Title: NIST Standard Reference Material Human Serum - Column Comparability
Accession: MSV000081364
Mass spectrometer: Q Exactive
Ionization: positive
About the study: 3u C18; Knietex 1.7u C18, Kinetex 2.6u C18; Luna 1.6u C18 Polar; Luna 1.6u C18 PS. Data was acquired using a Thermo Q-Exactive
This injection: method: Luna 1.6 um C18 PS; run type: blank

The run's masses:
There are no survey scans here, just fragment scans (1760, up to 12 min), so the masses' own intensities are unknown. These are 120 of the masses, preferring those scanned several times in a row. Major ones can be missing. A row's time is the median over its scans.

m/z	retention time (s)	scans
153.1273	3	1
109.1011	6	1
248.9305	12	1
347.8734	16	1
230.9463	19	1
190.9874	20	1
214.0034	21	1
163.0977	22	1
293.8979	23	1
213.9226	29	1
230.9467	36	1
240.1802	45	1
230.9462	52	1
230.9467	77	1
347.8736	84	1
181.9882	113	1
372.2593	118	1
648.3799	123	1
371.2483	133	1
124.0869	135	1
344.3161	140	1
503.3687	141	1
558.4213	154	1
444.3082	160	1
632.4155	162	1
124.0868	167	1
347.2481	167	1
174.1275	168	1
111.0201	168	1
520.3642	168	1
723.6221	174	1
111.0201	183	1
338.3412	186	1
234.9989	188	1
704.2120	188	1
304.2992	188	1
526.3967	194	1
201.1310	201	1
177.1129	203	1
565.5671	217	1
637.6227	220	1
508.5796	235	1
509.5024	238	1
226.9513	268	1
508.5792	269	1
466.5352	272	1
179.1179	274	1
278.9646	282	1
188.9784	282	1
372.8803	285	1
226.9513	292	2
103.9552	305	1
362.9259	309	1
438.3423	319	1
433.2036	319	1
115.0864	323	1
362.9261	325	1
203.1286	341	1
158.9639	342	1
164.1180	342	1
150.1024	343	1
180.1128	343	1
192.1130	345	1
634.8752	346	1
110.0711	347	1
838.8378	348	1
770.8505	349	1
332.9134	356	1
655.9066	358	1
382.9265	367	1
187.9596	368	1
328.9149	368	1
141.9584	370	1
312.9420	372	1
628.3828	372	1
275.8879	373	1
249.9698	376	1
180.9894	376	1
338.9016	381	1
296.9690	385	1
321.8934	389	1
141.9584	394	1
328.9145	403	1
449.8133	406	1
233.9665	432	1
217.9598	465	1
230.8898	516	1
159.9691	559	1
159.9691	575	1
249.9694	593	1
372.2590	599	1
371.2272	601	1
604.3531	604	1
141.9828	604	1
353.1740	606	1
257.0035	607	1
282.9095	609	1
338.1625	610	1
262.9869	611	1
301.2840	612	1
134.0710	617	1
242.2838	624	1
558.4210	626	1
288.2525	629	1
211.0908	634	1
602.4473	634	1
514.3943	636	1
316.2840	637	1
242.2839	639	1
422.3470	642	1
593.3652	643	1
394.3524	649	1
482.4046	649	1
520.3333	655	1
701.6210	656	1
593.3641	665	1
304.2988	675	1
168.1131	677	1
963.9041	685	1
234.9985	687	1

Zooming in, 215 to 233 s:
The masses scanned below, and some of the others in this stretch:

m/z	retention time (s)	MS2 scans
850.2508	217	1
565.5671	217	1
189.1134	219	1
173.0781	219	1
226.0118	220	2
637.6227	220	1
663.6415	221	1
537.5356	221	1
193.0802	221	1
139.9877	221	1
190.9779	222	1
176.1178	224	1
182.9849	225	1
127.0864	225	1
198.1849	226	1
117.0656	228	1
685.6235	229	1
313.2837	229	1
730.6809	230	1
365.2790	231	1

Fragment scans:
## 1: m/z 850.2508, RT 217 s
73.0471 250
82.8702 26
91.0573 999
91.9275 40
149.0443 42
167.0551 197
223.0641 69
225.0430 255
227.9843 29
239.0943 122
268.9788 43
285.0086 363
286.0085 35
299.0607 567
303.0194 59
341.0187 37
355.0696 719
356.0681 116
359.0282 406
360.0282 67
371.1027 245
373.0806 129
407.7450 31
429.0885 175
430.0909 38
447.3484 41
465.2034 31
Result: Reads as siloxane background ion.

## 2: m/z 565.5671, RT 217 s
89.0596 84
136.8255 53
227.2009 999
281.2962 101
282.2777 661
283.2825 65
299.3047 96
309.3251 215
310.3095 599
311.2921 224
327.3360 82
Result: Tentative composition C36H73N2O2+.
Peak assignments: 227.2009 = C14H27O2+; 281.2962 = C18H37N2+; 282.2777 = C18H36NO+; 299.3047 = C18H39N2O+; 309.3251 = C20H41N2+; 310.3095 = C20H40NO+; 327.3360 = C20H43N2O+
Candidates for C36H72N2O2 [M+H]+, with the chance of each: N-[2-(hexadecanoylamino)ethyl]octadecanamide, CCCCCCCCCCCCCCCCCC(=O)NCCNC(=O)CCCCCCCCCCCCCCC: 0.35; N-[4-(hexadecanoylamino)butyl]hexadecanamide, CCCCCCCCCCCCCCCC(=O)NCCCCNC(=O)CCCCCCCCCCCCCCC: 0.05; other: 0.60

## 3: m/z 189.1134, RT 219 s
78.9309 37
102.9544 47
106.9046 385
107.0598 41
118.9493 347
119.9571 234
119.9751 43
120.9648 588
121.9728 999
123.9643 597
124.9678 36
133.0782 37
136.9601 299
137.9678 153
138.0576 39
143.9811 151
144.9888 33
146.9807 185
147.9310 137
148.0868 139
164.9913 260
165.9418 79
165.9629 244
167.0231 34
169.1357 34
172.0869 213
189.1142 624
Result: Tentative composition C10H13N4+. This scan alone may not settle the call. Some main peaks are unassigned, so the spectrum may be mixed.

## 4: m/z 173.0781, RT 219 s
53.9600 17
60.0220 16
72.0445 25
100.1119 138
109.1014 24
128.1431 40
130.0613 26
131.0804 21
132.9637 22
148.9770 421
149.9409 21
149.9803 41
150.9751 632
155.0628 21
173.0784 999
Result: Reads as inorganic or metal-containing ion.

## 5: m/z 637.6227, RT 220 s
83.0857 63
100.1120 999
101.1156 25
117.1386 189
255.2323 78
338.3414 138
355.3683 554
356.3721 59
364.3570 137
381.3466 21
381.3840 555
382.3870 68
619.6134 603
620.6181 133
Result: Ion C40H81N2O3+, likely [M+H]+ of C40H80N2O3; structure open. Likely class: Fatty Acyls.
Peak assignments: 83.0857 = C6H11+; 100.1120 = C6H14N+; 117.1386 = C6H17N2+; 255.2323 = C16H31O2+; 338.3414 = C22H44NO+; 355.3683 = C22H47N2O+; 364.3570 = C24H46NO+; 381.3840 = C24H49N2O+; 619.6134 = C40H79N2O2+ (H2O lost)

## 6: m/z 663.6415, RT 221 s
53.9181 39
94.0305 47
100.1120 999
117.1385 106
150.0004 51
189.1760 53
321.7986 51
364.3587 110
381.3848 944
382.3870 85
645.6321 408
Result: Tentative composition C42H83N2O3+. Likely class: Fatty Acyls.
Peak assignments: 100.1120 = C6H14N+; 117.1385 = C6H17N2+; 364.3587 = C24H46NO+; 381.3848 = C24H49N2O+; 645.6321 = C42H81N2O2+ (H2O lost)

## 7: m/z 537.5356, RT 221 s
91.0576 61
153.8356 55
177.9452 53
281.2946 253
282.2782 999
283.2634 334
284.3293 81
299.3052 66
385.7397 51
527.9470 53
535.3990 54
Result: Ion C34H69N2O2+, likely [M+H]+ of C34H68N2O2; structure open. Likely class: Fatty Acyls.
Peak assignments: 281.2946 = C18H37N2+; 282.2782 = C18H36NO+; 283.2634 = C18H35O2+; 299.3052 = C18H39N2O+
Candidates for C34H68N2O2 [M+H]+, with the chance of each: N-[2-(hexadecanoylamino)ethyl]hexadecanamide, CCCCCCCCCCCCCCCC(=O)NCCNC(=O)CCCCCCCCCCCCCCC: 0.47; N-(2-aminoethyl)-N-hexadecanoylhexadecanamide, CCCCCCCCCCCCCCCC(=O)N(CCN)C(=O)CCCCCCCCCCCCCCC: 0.04; 2-hexyl-N-[2-(2-hexyldecanoylamino)ethyl]decanamide, CCCCCCCCC(CCCCCC)C(=O)NCCNC(=O)C(CCCCCC)CCCCCCCC: 0.03; other: 0.46

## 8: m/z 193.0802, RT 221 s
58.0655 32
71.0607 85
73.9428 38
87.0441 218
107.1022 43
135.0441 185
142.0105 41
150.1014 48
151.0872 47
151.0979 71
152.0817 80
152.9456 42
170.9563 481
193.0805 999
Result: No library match. No formula scored well.

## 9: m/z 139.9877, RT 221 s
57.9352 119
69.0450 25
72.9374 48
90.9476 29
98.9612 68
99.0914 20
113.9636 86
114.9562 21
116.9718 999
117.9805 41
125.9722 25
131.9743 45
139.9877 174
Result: Reads as inorganic or metal-containing ion.

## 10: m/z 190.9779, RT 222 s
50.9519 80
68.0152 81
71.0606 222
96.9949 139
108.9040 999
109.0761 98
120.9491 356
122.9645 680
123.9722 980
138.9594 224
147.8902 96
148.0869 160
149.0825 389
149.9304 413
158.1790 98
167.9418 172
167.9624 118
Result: Reads as inorganic or metal-containing ion.

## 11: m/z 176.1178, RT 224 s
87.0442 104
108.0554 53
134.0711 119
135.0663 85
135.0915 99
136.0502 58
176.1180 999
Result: Ion formula C10H14N3+; adduct and structure open.
Peak assignments: 108.0554 = C5H6N3+ (C5H8 lost); 134.0711 = C7H8N3+ (C3H6 lost); 135.0915 = C8H11N2+ (C2H3N lost); 176.1180 = precursor

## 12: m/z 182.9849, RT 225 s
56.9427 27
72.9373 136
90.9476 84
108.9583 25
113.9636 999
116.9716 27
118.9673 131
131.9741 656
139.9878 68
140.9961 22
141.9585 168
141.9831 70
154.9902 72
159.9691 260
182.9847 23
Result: Reads as inorganic or metal-containing ion.

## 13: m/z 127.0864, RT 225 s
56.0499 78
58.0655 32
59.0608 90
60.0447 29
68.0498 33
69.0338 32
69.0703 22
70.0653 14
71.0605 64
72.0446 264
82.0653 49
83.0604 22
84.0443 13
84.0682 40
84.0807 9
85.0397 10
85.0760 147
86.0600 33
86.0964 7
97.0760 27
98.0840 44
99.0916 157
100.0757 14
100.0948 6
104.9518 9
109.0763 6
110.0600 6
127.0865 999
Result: Ion formula C6H11N2O+; adduct and structure open.
Peak assignments: 56.0499 = C3H6N+ (C3H5NO lost); 58.0655 = C3H8N+ (C3H3NO lost); 59.0608 = C2H7N2+ (C4H4O lost); 60.0447 = C2H6NO+ (C4H5N lost); 68.0498 = C4H6N+ (C2H5NO lost); 69.0338 = C4H5O+ (C2H6N2 lost); 69.0703 = C5H9+ (CH2N2O lost); 70.0653 = C4H8N+ (C2H3NO lost); 71.0605 = C3H7N2+ (C3H4O lost); 72.0446 = C3H6NO+ (C3H5N lost); 82.0653 = C5H8N+ (CH3NO lost); 83.0604 = C4H7N2+ (C2H4O lost); 84.0443 = C4H6NO+ (C2H5N lost); 85.0760 = C4H9N2+ (C2H2O lost); 86.0600 = C4H8NO+ (C2H3N lost); 97.0760 = C5H9N2+ (CH2O lost); 99.0916 = C5H11N2+ (CO lost); 100.0757 = C5H10NO+ (HCN lost); 127.0865 = precursor

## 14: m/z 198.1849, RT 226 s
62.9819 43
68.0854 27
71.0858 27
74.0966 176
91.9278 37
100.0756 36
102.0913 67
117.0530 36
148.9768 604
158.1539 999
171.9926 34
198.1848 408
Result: Ion C12H24NO+, likely [M+H]+ of C12H23NO; structure open.
Peak assignments: 74.0966 = C4H12N+; 102.0913 = C5H12NO+ (C7H12 lost); 158.1539 = C9H20NO+ (C3H4 lost); 198.1848 = precursor

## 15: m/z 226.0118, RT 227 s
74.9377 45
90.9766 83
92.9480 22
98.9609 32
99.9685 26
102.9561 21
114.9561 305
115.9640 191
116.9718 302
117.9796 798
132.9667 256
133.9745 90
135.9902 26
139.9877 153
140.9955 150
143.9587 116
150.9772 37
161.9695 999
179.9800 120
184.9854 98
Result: Reads as inorganic or metal-containing ion.

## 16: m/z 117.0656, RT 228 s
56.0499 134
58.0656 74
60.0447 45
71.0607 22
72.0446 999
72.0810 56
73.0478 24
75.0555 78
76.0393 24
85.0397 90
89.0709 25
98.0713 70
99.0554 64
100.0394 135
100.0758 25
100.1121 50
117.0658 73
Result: Ion C4H9N2O2+, likely [M+H]+ of C4H8N2O2; structure open.
Peak assignments: 56.0499 = C3H6N+ (CH3NO2 lost); 58.0656 = C3H8N+ (CHNO2 lost); 60.0447 = C2H6NO+ (C2H3NO lost); 72.0446 = C3H6NO+ (CH3NO lost); 75.0555 = C2H7N2O+ (C2H2O lost); 85.0397 = C3H5N2O+ (CH4O lost); 99.0554 = C4H7N2O+ (H2O lost); 100.0394 = C4H6NO2+ (NH3 lost); 117.0658 = precursor

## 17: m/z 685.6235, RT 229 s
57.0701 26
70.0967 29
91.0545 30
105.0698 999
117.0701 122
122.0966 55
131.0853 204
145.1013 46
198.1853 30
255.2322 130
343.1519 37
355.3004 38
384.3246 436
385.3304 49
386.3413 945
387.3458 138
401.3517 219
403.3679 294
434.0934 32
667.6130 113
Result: Ion C44H81N2O3+, likely [M+H]+ of C44H80N2O3; structure open. Likely class: Fatty Acyls.
Peak assignments: 105.0698 = C8H9+; 117.0701 = C9H9+; 122.0966 = C8H12N+; 131.0853 = C10H11+; 145.1013 = C11H13+; 255.2322 = C16H31O2+; 384.3246 = C26H42NO+; 386.3413 = C26H44NO+; 401.3517 = C26H45N2O+; 403.3679 = C26H47N2O+; 667.6130 = C44H79N2O2+ (H2O lost)

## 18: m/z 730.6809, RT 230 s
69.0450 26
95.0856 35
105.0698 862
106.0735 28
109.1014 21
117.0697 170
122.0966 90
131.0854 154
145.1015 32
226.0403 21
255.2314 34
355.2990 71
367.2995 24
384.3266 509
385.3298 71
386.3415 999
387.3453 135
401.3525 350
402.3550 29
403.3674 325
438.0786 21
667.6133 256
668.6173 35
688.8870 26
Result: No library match. Candidate ion formulas, none certain: C46H88N3O3+ 0.24.

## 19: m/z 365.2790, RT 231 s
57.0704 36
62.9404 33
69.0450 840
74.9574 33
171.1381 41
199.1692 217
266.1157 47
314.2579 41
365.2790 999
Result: Ion C21H37N2O3+, likely [M+H]+ of C21H36N2O3; structure open.
Peak assignments: 57.0704 = C4H9+; 69.0450 = C3H5N2+; 171.1381 = C10H19O2+; 199.1692 = C12H23O2+; 365.2790 = precursor

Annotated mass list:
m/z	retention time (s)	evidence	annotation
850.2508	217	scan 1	probably a siloxane background ion
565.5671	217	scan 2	tentatively C36H73N2O2+
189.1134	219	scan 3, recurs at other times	tentatively C10H13N4+ (the spectrum may be mixed) (perhaps background, or a peak's tail)
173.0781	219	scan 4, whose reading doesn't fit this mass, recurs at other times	unknown (perhaps background, or a peak's tail)
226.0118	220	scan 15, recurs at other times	probably an inorganic or metal-containing ion (perhaps background, or a peak's tail)
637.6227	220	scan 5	probably C40H80N2O3 [M+H]+
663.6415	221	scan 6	tentatively C42H83N2O3+
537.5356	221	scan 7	probably C34H68N2O2 [M+H]+
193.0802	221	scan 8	unknown
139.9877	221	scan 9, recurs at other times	probably an inorganic or metal-containing ion (perhaps background, or a peak's tail)
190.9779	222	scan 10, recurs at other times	probably an inorganic or metal-containing ion (perhaps background, or a peak's tail)
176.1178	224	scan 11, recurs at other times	C10H14N3+ (perhaps background, or a peak's tail)
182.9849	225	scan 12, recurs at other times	probably an inorganic or metal-containing ion (perhaps background, or a peak's tail)
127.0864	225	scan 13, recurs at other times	C6H11N2O+ (perhaps background, or a peak's tail)
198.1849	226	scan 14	probably C12H23NO [M+H]+
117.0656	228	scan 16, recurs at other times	probably C4H8N2O2 [M+H]+ (perhaps background, or a peak's tail)
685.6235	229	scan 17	probably C44H80N2O3 [M+H]+
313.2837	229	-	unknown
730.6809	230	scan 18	unknown
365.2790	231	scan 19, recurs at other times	probably C21H36N2O3 [M+H]+ (perhaps background, or a peak's tail)